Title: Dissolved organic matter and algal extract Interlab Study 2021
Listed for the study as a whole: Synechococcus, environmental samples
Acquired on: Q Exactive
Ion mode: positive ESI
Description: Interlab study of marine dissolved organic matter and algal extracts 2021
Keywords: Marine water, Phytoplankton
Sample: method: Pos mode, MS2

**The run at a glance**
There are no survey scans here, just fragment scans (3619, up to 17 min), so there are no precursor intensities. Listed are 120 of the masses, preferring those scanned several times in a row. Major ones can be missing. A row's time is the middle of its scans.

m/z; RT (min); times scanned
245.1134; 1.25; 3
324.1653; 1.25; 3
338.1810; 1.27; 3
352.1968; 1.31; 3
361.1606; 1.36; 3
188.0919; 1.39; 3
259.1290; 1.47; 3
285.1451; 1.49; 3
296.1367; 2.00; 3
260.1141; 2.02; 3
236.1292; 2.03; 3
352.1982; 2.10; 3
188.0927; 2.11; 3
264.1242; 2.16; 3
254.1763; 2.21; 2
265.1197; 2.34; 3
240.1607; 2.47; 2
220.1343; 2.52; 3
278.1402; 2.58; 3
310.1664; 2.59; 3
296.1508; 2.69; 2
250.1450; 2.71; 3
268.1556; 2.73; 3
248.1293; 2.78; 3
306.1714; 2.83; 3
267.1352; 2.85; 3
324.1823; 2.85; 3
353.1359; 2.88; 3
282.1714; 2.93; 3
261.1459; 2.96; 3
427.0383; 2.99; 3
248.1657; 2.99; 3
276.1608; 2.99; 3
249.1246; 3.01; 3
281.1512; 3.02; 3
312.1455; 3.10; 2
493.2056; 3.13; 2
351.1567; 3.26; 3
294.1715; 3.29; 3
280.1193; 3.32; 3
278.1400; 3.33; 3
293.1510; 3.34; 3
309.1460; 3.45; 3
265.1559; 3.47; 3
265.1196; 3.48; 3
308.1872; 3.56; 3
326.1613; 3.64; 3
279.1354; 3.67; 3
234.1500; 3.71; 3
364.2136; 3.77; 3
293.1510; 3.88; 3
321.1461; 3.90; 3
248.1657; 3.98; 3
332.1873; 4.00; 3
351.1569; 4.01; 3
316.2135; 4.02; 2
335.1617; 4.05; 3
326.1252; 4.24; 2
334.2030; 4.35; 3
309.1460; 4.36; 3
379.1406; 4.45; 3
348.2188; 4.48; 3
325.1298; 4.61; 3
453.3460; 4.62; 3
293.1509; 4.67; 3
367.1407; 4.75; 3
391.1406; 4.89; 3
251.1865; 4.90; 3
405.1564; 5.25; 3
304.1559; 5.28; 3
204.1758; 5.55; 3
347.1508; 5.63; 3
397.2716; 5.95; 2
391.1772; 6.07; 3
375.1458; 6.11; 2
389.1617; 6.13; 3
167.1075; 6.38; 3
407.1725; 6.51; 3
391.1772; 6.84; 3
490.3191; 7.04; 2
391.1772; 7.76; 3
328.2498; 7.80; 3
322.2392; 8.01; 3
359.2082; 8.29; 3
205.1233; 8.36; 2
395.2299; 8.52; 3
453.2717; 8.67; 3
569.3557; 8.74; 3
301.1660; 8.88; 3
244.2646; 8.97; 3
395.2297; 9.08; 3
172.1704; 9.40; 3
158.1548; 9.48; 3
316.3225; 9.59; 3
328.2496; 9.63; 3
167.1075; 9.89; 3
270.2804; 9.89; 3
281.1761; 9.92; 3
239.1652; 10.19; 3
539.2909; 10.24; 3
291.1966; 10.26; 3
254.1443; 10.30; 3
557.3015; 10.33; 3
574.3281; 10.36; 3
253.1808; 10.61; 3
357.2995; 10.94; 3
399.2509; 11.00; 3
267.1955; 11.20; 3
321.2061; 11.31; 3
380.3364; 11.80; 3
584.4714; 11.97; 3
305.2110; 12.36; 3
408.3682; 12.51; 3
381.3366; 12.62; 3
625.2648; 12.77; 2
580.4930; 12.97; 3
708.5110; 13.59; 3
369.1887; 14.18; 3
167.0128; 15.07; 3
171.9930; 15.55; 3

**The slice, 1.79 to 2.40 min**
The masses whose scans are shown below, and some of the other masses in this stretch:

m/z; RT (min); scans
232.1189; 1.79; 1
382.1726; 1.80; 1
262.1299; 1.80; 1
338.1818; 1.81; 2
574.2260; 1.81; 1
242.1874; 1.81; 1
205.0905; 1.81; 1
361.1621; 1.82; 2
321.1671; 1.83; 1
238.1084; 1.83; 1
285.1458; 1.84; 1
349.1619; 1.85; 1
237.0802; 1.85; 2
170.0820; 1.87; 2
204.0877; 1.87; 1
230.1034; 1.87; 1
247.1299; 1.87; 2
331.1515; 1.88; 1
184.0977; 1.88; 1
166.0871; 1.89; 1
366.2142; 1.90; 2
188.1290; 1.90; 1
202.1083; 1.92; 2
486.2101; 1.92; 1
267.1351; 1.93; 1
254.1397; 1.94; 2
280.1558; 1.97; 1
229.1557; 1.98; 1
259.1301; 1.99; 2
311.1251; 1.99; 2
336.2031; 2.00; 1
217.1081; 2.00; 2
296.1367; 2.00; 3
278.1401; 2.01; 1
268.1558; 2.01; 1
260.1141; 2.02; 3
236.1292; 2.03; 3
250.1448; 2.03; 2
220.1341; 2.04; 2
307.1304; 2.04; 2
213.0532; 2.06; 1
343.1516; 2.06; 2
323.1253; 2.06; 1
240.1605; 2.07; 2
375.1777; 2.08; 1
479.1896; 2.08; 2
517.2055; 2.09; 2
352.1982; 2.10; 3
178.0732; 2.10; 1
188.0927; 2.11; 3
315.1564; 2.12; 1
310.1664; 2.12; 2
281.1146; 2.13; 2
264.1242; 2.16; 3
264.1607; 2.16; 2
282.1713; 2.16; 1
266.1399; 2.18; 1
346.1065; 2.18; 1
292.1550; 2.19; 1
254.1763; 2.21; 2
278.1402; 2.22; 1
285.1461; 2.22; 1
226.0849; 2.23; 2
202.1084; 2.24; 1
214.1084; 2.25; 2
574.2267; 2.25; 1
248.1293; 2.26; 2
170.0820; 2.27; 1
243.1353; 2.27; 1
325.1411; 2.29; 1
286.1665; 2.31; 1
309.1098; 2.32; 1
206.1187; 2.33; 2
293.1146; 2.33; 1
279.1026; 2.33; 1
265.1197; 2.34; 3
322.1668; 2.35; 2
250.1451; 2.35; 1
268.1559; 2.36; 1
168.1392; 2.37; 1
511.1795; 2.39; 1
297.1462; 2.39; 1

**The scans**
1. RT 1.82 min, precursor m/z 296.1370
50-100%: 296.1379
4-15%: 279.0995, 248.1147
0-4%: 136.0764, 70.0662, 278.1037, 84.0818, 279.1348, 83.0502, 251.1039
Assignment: Low-mass fragments fit 84.0818 C5H10N+, 83.0502 C5H7O+, 70.0662 C4H8N+. Commonly read as 84.0818 (lysine or pipecolate immonium), 70.0662 (proline immonium), though other structures fit. No formula scored well. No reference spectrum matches.

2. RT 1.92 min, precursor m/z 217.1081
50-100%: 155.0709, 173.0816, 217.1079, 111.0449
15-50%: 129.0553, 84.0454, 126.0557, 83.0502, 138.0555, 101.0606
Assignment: [M+H]+ of C10H16O5; a weak lead is Lactone G (AA-DEG), O=C1CCCCC(=O)OCCOCCO1 or something close to it.
Peak formulas, by exact mass: 83.0502 = C5H7O+ | 101.0606 = C5H9O2+ | 111.0449 = C6H7O2+ | 129.0553 = C6H9O3+ (C4H8O2 lost) | 155.0709 = C8H11O3+ (C2H6O2 lost) | 173.0816 = C8H13O4+ (C2H4O lost) | 217.1079 = C10H17O5+ precursor
Chance of each structure for C10H16O5 [M+H]+: Lactone G (AA-DEG), O=C1CCCCC(=O)OCCOCCO1 (35%) | other (65%)

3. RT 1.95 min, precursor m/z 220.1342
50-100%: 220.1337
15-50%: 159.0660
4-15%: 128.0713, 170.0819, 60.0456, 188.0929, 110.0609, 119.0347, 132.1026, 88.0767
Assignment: Best ion formula, uncertain: C13H18NO2+.
Peak formulas, by exact mass: 60.0456 = C2H6NO+ | 88.0767 = C4H10NO+ | 110.0609 = C6H8NO+ | 128.0713 = C6H10NO2+ (C7H8 lost) | 132.1026 = C6H14NO2+ (C7H4 lost) | 220.1337 = C13H18NO2+ precursor

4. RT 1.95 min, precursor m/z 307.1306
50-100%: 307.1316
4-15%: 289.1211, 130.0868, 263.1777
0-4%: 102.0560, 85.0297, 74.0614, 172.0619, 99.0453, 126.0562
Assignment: Best ion formula, uncertain: C15H19N2O5+.
Peak formulas, by exact mass: 74.0614 = C3H8NO+ | 85.0297 = C4H5O2+ | 99.0453 = C5H7O2+ | 102.0560 = C4H8NO2+ | 126.0562 = C6H8NO2+ | 130.0868 = C6H12NO2+ | 172.0619 = C7H10NO4+ | 289.1211 = C15H17N2O4+ (H2O lost) | 307.1316 = C15H19N2O5+ precursor

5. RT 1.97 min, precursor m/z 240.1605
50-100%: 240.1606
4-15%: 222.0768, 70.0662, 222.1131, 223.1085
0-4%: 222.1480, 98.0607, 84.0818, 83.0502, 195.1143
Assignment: Likely formula C13H21NO3 ([M+H]+, ion C13H22NO3+).
Peak formulas, by exact mass: 70.0662 = C4H8N+ | 83.0502 = C5H7O+ | 84.0818 = C5H10N+ | 98.0607 = C5H8NO+ | 240.1606 = C13H22NO3+ precursor

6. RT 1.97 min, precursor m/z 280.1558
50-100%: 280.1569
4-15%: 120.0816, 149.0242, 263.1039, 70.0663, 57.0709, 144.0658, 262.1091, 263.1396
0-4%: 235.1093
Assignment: Best ion formula, uncertain: C15H22NO4+.
Peak formulas, by exact mass: 57.0709 = C4H9+ | 70.0663 = C4H8N+ | 120.0816 = C8H10N+ | 144.0658 = C6H10NO3+ | 149.0242 = C8H5O3+ | 280.1569 = C15H22NO4+ precursor

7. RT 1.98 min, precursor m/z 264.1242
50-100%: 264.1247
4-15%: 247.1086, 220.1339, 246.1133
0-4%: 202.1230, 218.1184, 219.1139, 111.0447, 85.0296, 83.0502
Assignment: The ion is C14H18NO4+.
Peak formulas, by exact mass: 83.0502 = C5H7O+ | 85.0296 = C4H5O2+ | 111.0447 = C6H7O2+ | 202.1230 = C13H16NO+ (CH2O3 lost) | 218.1184 = C13H16NO2+ (CH2O2 lost) | 220.1339 = C13H18NO2+ (CO2 lost) | 246.1133 = C14H16NO3+ (H2O lost) | 264.1247 = C14H18NO4+ precursor

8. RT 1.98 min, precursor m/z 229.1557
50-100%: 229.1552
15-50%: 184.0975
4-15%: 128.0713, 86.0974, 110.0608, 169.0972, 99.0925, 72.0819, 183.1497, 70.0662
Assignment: Likely formula C11H20N2O3 ([M+H]+, ion C11H21N2O3+).
Peak formulas, by exact mass: 70.0662 = C4H8N+ | 72.0819 = C4H10N+ | 86.0974 = C5H12N+ | 99.0925 = C5H11N2+ | 110.0608 = C6H8NO+ | 128.0713 = C6H10NO2+ | 169.0972 = C8H13N2O2+ (C3H8O lost) | 183.1497 = C10H19N2O+ (CH2O2 lost) | 184.0975 = C9H14NO3+ (C2H7N lost) | 229.1552 = C11H21N2O3+ precursor

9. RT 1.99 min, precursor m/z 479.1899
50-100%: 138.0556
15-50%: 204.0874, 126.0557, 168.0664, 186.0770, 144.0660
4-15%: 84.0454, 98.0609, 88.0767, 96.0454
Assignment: Likely (NAG)(NAM)-None, CC(=O)NC1C(OC2C(CO)OC(O)C(NC(C)=O)C2OC(C)C(=O)O)OC(CO)C(O)C1O or a close isomer (C19H32N2O13, [M+H-H2O]+).
Peak formulas, by exact mass: 84.0454 = C4H6NO+ | 88.0767 = C4H10NO+ | 96.0454 = C5H6NO+ | 98.0609 = C5H8NO+ | 126.0557 = C6H8NO2+ | 138.0556 = C7H8NO2+ | 144.0660 = C6H10NO3+ | 168.0664 = C8H10NO3+ | 186.0770 = C8H12NO4+ | 204.0874 = C8H14NO5+
Chance of each structure: (NAG)(NAM)-None, CC(=O)NC1C(OC2C(CO)OC(O)C(NC(C)=O)C2OC(C)C(=O)O)OC(CO)C(O)C1O as [M+H-H2O]+ (47%) | (NAG)(anNAM)-None, CC(=O)NC1C(OC2C3COC(O3)C(NC(C)=O)C2OC(C)C(=O)O)OC(CO)C(O)C1O as [M+H]+ (7%) | beta-MurNAc-(1->4)-GlcpNAc, CC(=O)NC1C(O)OC(CO)C(OC2OC(CO)C(O)C(OC(C)C(=O)O)C2NC(C)=O)C1O as [M+H-H2O]+ (7%) | CC(=O)NC1C(OC(=O)C(C)OC2C(O)C(CO)OC(O)C2NC(C)=O)OC(CO)C(O)C1O as [M+H-H2O]+ (3%) | other (36%)

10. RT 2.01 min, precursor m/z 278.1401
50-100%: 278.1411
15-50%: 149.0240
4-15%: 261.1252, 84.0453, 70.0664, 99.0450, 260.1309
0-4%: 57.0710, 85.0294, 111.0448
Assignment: The ion is C15H20NO4+.
Peak formulas, by exact mass: 57.0710 = C4H9+ | 70.0664 = C4H8N+ | 84.0453 = C4H6NO+ | 85.0294 = C4H5O2+ | 99.0450 = C5H7O2+ | 111.0448 = C6H7O2+ | 149.0240 = C8H5O3+ | 260.1309 = C15H18NO3+ (H2O lost) | 278.1411 = C15H20NO4+ precursor

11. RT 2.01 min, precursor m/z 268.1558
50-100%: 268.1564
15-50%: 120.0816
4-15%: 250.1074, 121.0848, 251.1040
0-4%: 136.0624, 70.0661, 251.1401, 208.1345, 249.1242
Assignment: Best ion formula, uncertain: C14H22NO4+. Another ion of the same compound would help confirm this.
Peak formulas, by exact mass: 70.0661 = C4H8N+ | 120.0816 = C8H10N+ | 208.1345 = C12H18NO2+ (C2H4O2 lost) | 268.1564 = C14H22NO4+ precursor

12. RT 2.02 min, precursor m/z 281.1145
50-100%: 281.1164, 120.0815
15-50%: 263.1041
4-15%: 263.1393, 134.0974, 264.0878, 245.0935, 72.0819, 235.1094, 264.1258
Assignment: Likely formula C13H16N2O5 ([M+H]+, ion C13H17N2O5+).
Peak formulas, by exact mass: 72.0819 = C4H10N+ | 120.0815 = C8H10N+ | 134.0974 = C9H12N+ | 235.1094 = C12H15N2O3+ (CH2O2 lost) | 245.0935 = C13H13N2O3+ (2 H2O lost) | 263.1041 = C13H15N2O4+ (H2O lost) | 264.0878 = C13H14NO5+ (NH3 lost) | 281.1164 = C13H17N2O5+ precursor

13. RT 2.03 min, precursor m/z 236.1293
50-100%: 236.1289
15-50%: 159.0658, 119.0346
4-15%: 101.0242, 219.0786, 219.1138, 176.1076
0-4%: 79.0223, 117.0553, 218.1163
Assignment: Best ion formula, uncertain: C13H18NO3+.

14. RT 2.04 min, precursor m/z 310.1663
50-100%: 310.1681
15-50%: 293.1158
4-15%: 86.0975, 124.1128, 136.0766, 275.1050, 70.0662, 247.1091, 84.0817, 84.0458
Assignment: Best ion formula, uncertain: C16H24NO5+. This scan alone may not settle the call.
Peak formulas, by exact mass: 70.0662 = C4H8N+ | 84.0458 = C4H6NO+ | 84.0817 = C5H10N+ | 86.0975 = C5H12N+ | 124.1128 = C8H14N+ | 136.0766 = C8H10NO+ | 310.1681 = C16H24NO5+ precursor

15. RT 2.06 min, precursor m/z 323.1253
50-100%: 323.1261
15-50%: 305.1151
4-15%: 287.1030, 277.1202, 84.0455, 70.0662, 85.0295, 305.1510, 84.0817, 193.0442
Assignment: Best ion formula, uncertain: C15H19N2O6+.
Peak formulas, by exact mass: 70.0662 = C4H8N+ | 84.0455 = C4H6NO+ | 84.0817 = C5H10N+ | 85.0295 = C4H5O2+ | 277.1202 = C14H17N2O4+ (CH2O2 lost) | 287.1030 = C15H15N2O4+ (2 H2O lost) | 305.1151 = C15H17N2O5+ (H2O lost) | 323.1261 = C15H19N2O6+ precursor

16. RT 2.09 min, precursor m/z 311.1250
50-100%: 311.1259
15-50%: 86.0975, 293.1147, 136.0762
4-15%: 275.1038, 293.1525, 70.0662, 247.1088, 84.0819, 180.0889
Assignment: Likely formula C14H18N2O6 ([M+H]+, ion C14H19N2O6+).
Peak formulas, by exact mass: 70.0662 = C4H8N+ | 84.0819 = C5H10N+ | 86.0975 = C5H12N+ | 136.0762 = C8H10NO+ | 247.1088 = C13H15N2O3+ (CH2O2 + H2O lost) | 275.1038 = C14H15N2O4+ (2 H2O lost) | 293.1147 = C14H17N2O5+ (H2O lost) | 311.1259 = C14H19N2O6+ precursor

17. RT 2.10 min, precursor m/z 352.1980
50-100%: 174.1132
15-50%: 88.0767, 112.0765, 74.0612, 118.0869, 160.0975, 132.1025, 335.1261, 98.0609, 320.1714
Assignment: Likely formula C15H29NO8 ([M+H]+, ion C15H30NO8+). Likely class: Organooxygen compounds.
Peak formulas, by exact mass: 74.0612 = C3H8NO+ | 88.0767 = C4H10NO+ | 98.0609 = C5H8NO+ | 112.0765 = C6H10NO+ | 118.0869 = C5H12NO2+ | 132.1025 = C6H14NO2+ | 160.0975 = C7H14NO3+ | 174.1132 = C8H16NO3+ | 320.1714 = C14H26NO7+ (CH4O lost)

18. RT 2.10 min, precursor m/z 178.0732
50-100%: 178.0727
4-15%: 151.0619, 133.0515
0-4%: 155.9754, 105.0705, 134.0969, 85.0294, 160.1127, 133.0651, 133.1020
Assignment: Best ion formula, uncertain: C7H8N5O+.

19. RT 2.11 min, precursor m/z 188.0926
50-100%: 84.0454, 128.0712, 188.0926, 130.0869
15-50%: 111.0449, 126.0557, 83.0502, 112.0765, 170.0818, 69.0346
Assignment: The ion is C8H14NO4+.
Peak formulas, by exact mass: 69.0346 = C4H5O+ | 83.0502 = C5H7O+ | 84.0454 = C4H6NO+ | 111.0449 = C6H7O2+ (C2H7NO2 lost) | 112.0765 = C6H10NO+ (C2H4O3 lost) | 126.0557 = C6H8NO2+ (C2H6O2 lost) | 128.0712 = C6H10NO2+ (C2H4O2 lost) | 130.0869 = C6H12NO2+ (C2H2O2 lost) | 170.0818 = C8H12NO3+ (H2O lost) | 188.0926 = C8H14NO4+ precursor

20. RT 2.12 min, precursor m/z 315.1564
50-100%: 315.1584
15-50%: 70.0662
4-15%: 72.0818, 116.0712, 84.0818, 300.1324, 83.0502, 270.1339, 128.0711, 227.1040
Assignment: Likely formula C14H22N2O6 ([M+H]+, ion C14H23N2O6+).
Peak formulas, by exact mass: 70.0662 = C4H8N+ | 72.0818 = C4H10N+ | 83.0502 = C5H7O+ | 84.0818 = C5H10N+ | 116.0712 = C5H10NO2+ | 128.0711 = C6H10NO2+ | 227.1040 = C10H15N2O4+ (C4H8O2 lost) | 270.1339 = C13H20NO5+ (CH3NO lost) | 300.1324 = C13H20N2O6+• | 315.1584 = C14H23N2O6+ precursor

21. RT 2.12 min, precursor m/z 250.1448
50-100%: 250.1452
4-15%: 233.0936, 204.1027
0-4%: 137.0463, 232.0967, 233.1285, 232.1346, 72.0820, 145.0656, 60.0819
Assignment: The ion is C14H20NO3+.
Peak formulas, by exact mass: 60.0819 = C3H10N+ | 72.0820 = C4H10N+ | 145.0656 = C10H9O+ | 204.1027 = C12H14NO2+ (C2H6O lost) | 232.1346 = C14H18NO2+ (H2O lost) | 250.1452 = C14H20NO3+ precursor

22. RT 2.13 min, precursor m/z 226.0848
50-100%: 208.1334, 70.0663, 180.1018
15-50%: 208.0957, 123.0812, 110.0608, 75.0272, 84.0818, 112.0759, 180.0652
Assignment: Low-mass fragments fit 110.0608 C6H8NO+, 84.0818 C5H10N+, 70.0663 C4H8N+. Commonly read as 84.0818 (lysine or pipecolate immonium), 70.0663 (proline immonium), though other structures fit. No formula scored well. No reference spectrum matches.

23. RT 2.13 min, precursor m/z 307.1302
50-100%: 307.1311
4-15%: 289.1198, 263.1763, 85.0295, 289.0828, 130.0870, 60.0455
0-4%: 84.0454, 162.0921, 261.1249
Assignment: Likely formula C15H18N2O5 ([M+H]+, ion C15H19N2O5+).
Peak formulas, by exact mass: 60.0455 = C2H6NO+ | 84.0454 = C4H6NO+ | 85.0295 = C4H5O2+ | 130.0870 = C6H12NO2+ | 162.0921 = C10H12NO+ | 261.1249 = C14H17N2O3+ (CH2O2 lost) | 289.1198 = C15H17N2O4+ (H2O lost) | 307.1311 = C15H19N2O5+ precursor

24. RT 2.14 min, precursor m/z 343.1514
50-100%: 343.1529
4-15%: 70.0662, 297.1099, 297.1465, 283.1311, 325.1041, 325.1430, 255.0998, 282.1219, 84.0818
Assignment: Likely formula C15H22N2O7 ([M+H]+, ion C15H23N2O7+).
Peak formulas, by exact mass: 70.0662 = C4H8N+ | 84.0818 = C5H10N+ | 255.0998 = C11H15N2O5+ (C4H8O2 lost) | 282.1219 = C13H18N2O5+• | 283.1311 = C13H19N2O5+ (C2H4O2 lost) | 297.1099 = C13H17N2O6+ (C2H6O lost) | 297.1465 = C14H21N2O5+ (CH2O2 lost) | 325.1430 = C15H21N2O6+ (H2O lost) | 343.1529 = C15H23N2O7+ precursor

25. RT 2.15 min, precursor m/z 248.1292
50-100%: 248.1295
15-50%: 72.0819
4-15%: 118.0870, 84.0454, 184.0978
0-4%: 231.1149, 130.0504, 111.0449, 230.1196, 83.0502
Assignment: The ion is C14H18NO3+.
Peak formulas, by exact mass: 72.0819 = C4H10N+ | 83.0502 = C5H7O+ | 84.0454 = C4H6NO+ | 111.0449 = C6H7O2+ | 118.0870 = C5H12NO2+ | 130.0504 = C5H8NO3+ | 184.0978 = C9H14NO3+ (C5H4 lost) | 230.1196 = C14H16NO2+ (H2O lost) | 248.1295 = C14H18NO3+ precursor

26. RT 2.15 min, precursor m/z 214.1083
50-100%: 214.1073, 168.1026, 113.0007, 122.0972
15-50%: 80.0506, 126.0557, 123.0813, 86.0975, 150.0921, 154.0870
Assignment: Likely formula C10H15NO4 ([M+H]+, ion C10H16NO4+).
Peak formulas, by exact mass: 80.0506 = C5H6N+ | 86.0975 = C5H12N+ | 122.0972 = C8H12N+ (C2H4O4 lost) | 126.0557 = C6H8NO2+ (C4H8O2 lost) | 150.0921 = C9H12NO+ (CH2O2 + H2O lost) | 154.0870 = C8H12NO2+ (C2H4O2 lost) | 168.1026 = C9H14NO2+ (CH2O2 lost) | 214.1073 = C10H16NO4+ precursor

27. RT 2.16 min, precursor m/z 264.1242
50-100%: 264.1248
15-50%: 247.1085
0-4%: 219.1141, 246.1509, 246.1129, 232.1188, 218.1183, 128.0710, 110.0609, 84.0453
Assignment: The ion is C14H18NO4+.
Peak formulas, by exact mass: 84.0453 = C4H6NO+ | 110.0609 = C6H8NO+ | 128.0710 = C6H10NO2+ | 218.1183 = C13H16NO2+ (CH2O2 lost) | 246.1129 = C14H16NO3+ (H2O lost) | 264.1248 = C14H18NO4+ precursor

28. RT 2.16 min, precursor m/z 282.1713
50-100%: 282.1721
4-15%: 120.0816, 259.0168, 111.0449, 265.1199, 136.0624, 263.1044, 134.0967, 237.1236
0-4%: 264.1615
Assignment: The ion is C15H24NO4+.
Peak formulas, by exact mass: 111.0449 = C6H7O2+ | 120.0816 = C8H10N+ | 134.0967 = C9H12N+ | 264.1615 = C15H22NO3+ (H2O lost) | 282.1721 = C15H24NO4+ precursor

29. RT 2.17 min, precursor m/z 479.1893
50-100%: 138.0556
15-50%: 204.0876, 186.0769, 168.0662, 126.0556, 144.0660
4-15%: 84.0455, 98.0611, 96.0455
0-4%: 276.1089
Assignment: Likely (NAG)(NAM)-None, CC(=O)NC1C(OC2C(CO)OC(O)C(NC(C)=O)C2OC(C)C(=O)O)OC(CO)C(O)C1O or a close isomer (C19H32N2O13, [M+H-H2O]+).
Peak formulas, by exact mass: 84.0455 = C4H6NO+ | 96.0455 = C5H6NO+ | 98.0611 = C5H8NO+ | 126.0556 = C6H8NO2+ | 138.0556 = C7H8NO2+ | 144.0660 = C6H10NO3+ | 168.0662 = C8H10NO3+ | 186.0769 = C8H12NO4+ | 204.0876 = C8H14NO5+
Chance of each structure: (NAG)(NAM)-None, CC(=O)NC1C(OC2C(CO)OC(O)C(NC(C)=O)C2OC(C)C(=O)O)OC(CO)C(O)C1O as [M+H-H2O]+ (48%) | (NAG)(anNAM)-None, CC(=O)NC1C(OC2C3COC(O3)C(NC(C)=O)C2OC(C)C(=O)O)OC(CO)C(O)C1O as [M+H]+ (7%) | beta-MurNAc-(1->4)-GlcpNAc, CC(=O)NC1C(O)OC(CO)C(OC2OC(CO)C(O)C(OC(C)C(=O)O)C2NC(C)=O)C1O as [M+H-H2O]+ (7%) | CC(=O)NC1C(OC(=O)C(C)OC2C(O)C(CO)OC(O)C2NC(C)=O)OC(CO)C(O)C1O as [M+H-H2O]+ (3%) | other (35%)

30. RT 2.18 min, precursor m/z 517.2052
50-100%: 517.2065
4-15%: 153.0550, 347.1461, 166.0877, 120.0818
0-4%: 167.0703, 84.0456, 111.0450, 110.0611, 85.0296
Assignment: Likely formula C22H32N2O12 ([M+H]+, ion C22H33N2O12+). This scan alone may not settle the call.
Peak formulas, by exact mass: 84.0456 = C4H6NO+ | 85.0296 = C4H5O2+ | 110.0611 = C6H8NO+ | 111.0450 = C6H7O2+ | 120.0818 = C8H10N+ | 153.0550 = C8H9O3+ | 166.0877 = C9H12NO2+ | 167.0703 = C9H11O3+ | 347.1461 = C14H23N2O8+ | 517.2065 = C22H33N2O12+ precursor

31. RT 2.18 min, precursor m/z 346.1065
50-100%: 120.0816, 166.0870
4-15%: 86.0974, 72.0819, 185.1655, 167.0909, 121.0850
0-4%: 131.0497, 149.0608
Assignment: Low-mass fragments fit 120.0816 C8H10N+, 86.0974 C5H12N+, 72.0819 C4H10N+. Commonly read as 120.0816 (phenylalanine immonium), though other structures fit. No formula scored well. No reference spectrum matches.

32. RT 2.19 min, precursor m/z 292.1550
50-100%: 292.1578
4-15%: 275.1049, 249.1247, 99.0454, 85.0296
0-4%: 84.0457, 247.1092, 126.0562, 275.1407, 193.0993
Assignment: Best ion formula, uncertain: C16H22NO4+. This scan alone may not settle the call.
Peak formulas, by exact mass: 84.0457 = C4H6NO+ | 85.0296 = C4H5O2+ | 99.0454 = C5H7O2+ | 126.0562 = C6H8NO2+ | 292.1578 = C16H22NO4+ precursor

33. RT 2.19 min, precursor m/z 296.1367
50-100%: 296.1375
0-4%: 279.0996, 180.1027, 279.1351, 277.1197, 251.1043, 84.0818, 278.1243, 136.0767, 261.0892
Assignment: Low-mass fragments fit 136.0767 C8H10NO+, 84.0818 C5H10N+. Commonly read as 136.0767 (tyrosine immonium), 84.0818 (lysine or pipecolate immonium), though other structures fit. No formula scored well. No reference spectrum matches.

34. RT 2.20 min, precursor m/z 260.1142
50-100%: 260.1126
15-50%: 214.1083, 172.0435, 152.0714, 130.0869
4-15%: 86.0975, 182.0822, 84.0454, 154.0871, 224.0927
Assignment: Neutral losses: 2 H2O to 224.0927, CH2O2 to 214.1083. Low-mass fragments fit 86.0975 C5H12N+, 84.0454 C4H6NO+. Commonly read as 86.0975 (leucine or isoleucine immonium), 84.0454 (glutamate or glutamine fragment), though other structures fit. No formula scored well. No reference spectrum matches.

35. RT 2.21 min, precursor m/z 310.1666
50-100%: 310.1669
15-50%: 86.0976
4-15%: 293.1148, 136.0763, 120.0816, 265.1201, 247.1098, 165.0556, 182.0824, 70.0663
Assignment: Best ion formula, uncertain: C16H24NO5+.
Peak formulas, by exact mass: 70.0663 = C4H8N+ | 86.0976 = C5H12N+ | 120.0816 = C8H10N+ | 136.0763 = C8H10NO+ | 165.0556 = C9H9O3+ | 182.0824 = C9H12NO3+ | 310.1669 = C16H24NO5+ precursor

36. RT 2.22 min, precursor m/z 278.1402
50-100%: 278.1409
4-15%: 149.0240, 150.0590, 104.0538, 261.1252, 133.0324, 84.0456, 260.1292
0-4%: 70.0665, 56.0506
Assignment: Best ion formula, uncertain: C15H20NO4+.
Peak formulas, by exact mass: 56.0506 = C3H6N+ | 70.0665 = C4H8N+ | 84.0456 = C4H6NO+ | 149.0240 = C8H5O3+ | 260.1292 = C15H18NO3+ (H2O lost) | 278.1409 = C15H20NO4+ precursor

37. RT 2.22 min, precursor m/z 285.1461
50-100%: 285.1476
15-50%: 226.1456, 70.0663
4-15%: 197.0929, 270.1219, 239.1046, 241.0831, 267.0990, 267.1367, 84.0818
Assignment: The ion is C13H21N2O5+. This scan alone may not settle the call.
Peak formulas, by exact mass: 70.0663 = C4H8N+ | 84.0818 = C5H10N+ | 197.0929 = C9H13N2O3+ (C4H8O2 lost) | 226.1456 = C12H20NO3+ (CHNO2 lost) | 239.1046 = C11H15N2O4+ (C2H6O lost) | 241.0831 = C10H13N2O5+ (C3H8 lost) | 267.1367 = C13H19N2O4+ (H2O lost) | 270.1219 = C12H18N2O5+• | 285.1476 = C13H21N2O5+ precursor

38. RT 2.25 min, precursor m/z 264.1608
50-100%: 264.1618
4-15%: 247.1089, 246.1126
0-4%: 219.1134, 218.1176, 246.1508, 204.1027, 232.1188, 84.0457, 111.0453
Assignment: The ion is C15H22NO3+. This scan alone may not settle the call.

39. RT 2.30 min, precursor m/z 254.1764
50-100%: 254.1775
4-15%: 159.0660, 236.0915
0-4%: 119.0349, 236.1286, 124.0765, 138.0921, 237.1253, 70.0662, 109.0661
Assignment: Best ion formula, uncertain: C14H24NO3+.
Peak formulas, by exact mass: 70.0662 = C4H8N+ | 109.0661 = C7H9O+ | 124.0765 = C7H10NO+ | 138.0921 = C8H12NO+ | 254.1775 = C14H24NO3+ precursor

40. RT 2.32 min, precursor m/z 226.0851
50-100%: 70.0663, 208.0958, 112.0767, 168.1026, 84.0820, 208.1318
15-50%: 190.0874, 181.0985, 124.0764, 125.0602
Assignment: Low-mass fragments fit 112.0767 C6H10NO+, 84.0820 C5H10N+, 70.0663 C4H8N+. Commonly read as 84.0820 (lysine or pipecolate immonium), 70.0663 (proline immonium), though other structures fit. No formula scored well. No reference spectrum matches.

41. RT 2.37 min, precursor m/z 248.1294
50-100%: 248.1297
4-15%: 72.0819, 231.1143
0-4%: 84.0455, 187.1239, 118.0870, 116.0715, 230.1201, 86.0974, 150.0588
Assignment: The ion is C14H18NO3+.
Peak formulas, by exact mass: 72.0819 = C4H10N+ | 84.0455 = C4H6NO+ | 86.0974 = C5H12N+ | 116.0715 = C5H10NO2+ | 118.0870 = C5H12NO2+ | 230.1201 = C14H16NO2+ (H2O lost) | 248.1297 = C14H18NO3+ precursor

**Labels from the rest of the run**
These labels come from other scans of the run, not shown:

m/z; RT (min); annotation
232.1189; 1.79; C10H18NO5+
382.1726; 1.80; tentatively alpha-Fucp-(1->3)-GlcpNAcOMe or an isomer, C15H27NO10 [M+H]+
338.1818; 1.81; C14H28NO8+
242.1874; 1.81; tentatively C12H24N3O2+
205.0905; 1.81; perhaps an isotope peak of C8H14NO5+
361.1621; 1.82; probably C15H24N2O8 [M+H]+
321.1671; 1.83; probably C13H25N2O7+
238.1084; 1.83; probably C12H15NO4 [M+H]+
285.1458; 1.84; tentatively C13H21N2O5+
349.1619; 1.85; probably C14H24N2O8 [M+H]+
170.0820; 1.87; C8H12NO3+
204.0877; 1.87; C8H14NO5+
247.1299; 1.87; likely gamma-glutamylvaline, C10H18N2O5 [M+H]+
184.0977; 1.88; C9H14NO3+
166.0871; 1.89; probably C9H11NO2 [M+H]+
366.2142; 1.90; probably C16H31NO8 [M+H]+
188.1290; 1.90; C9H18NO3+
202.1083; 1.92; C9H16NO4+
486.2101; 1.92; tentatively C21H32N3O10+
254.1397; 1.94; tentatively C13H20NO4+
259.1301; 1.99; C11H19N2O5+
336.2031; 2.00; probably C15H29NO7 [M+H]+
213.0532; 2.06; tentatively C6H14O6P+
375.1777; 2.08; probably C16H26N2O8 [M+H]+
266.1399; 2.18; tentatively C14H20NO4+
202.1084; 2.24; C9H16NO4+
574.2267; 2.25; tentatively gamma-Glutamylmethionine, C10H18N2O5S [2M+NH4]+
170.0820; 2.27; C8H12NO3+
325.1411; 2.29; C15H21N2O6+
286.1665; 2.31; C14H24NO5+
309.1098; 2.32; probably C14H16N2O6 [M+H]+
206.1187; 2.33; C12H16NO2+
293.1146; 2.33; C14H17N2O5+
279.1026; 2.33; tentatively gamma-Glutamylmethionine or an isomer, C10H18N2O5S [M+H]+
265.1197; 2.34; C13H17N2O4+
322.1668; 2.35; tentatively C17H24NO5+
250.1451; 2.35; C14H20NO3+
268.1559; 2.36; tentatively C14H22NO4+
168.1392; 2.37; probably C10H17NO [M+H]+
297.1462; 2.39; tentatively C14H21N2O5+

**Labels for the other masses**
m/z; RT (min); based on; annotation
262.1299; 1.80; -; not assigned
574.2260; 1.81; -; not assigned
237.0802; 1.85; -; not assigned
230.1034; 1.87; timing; probably [M+H-NH3]+ of the molecule that gives 247.1299 (likely gamma-glutamylvaline)
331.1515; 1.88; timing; probably [M+H-H2O]+ of the molecule that gives 349.1619 (C14H24N2O8)
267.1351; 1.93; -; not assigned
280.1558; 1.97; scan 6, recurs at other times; tentatively C15H22NO4+ (perhaps background, or a peak's tail)
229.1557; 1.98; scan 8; probably C11H20N2O3 [M+H]+
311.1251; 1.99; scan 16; probably C14H18N2O6 [M+H]+
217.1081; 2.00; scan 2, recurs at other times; tentatively Lactone G (AA-DEG) or an isomer, C10H16O5 [M+H]+, usually a lab contaminant (perhaps background, or a peak's tail)
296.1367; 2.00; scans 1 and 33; not assigned
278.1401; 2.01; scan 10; C15H20NO4+
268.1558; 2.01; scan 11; tentatively C14H22NO4+
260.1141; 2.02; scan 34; not assigned
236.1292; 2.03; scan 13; tentatively C13H18NO3+
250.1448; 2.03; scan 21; C14H20NO3+
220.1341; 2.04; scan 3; tentatively C13H18NO2+
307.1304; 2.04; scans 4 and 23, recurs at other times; probably C15H18N2O5 [M+H]+ (perhaps background, or a peak's tail)
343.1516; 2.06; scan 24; probably C15H22N2O7 [M+H]+
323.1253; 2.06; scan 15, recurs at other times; tentatively C15H19N2O6+ (perhaps background, or a peak's tail)
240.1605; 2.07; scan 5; probably C13H21NO3 [M+H]+
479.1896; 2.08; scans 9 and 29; likely (NAG)(NAM)-None or an isomer, C19H32N2O13 [M+H-H2O]+
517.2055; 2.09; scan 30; probably C22H32N2O12 [M+H]+
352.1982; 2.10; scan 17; probably C15H29NO8 [M+H]+
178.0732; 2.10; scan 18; tentatively C7H8N5O+
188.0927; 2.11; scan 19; C8H14NO4+
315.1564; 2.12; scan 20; probably C14H22N2O6 [M+H]+
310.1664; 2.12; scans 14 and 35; tentatively C16H24NO5+
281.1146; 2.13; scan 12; probably C13H16N2O5 [M+H]+
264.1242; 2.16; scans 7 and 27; C14H18NO4+
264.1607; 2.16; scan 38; probably C15H22NO3+
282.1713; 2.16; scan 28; C15H24NO4+
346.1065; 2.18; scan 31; not assigned
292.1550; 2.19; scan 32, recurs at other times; tentatively C16H22NO4+ (perhaps background, or a peak's tail)
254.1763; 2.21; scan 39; tentatively C14H24NO3+
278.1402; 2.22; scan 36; tentatively C15H20NO4+
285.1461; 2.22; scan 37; probably C13H21N2O5+
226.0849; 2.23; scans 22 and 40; not assigned
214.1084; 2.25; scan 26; probably C10H15NO4 [M+H]+
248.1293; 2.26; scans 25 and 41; C14H18NO3+
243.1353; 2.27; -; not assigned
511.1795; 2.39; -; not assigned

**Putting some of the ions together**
- At 1.85 min, 2 masses probably come from one molecule, C14H24N2O8: 349.1619 [M+H]+ and 331.1515 [M+H-H2O]+.
- At 1.87 min, 2 masses probably come from one molecule, likely gamma-glutamylvaline (C10H18N2O5): 247.1299 [M+H]+ and 230.1034 [M+H-NH3]+.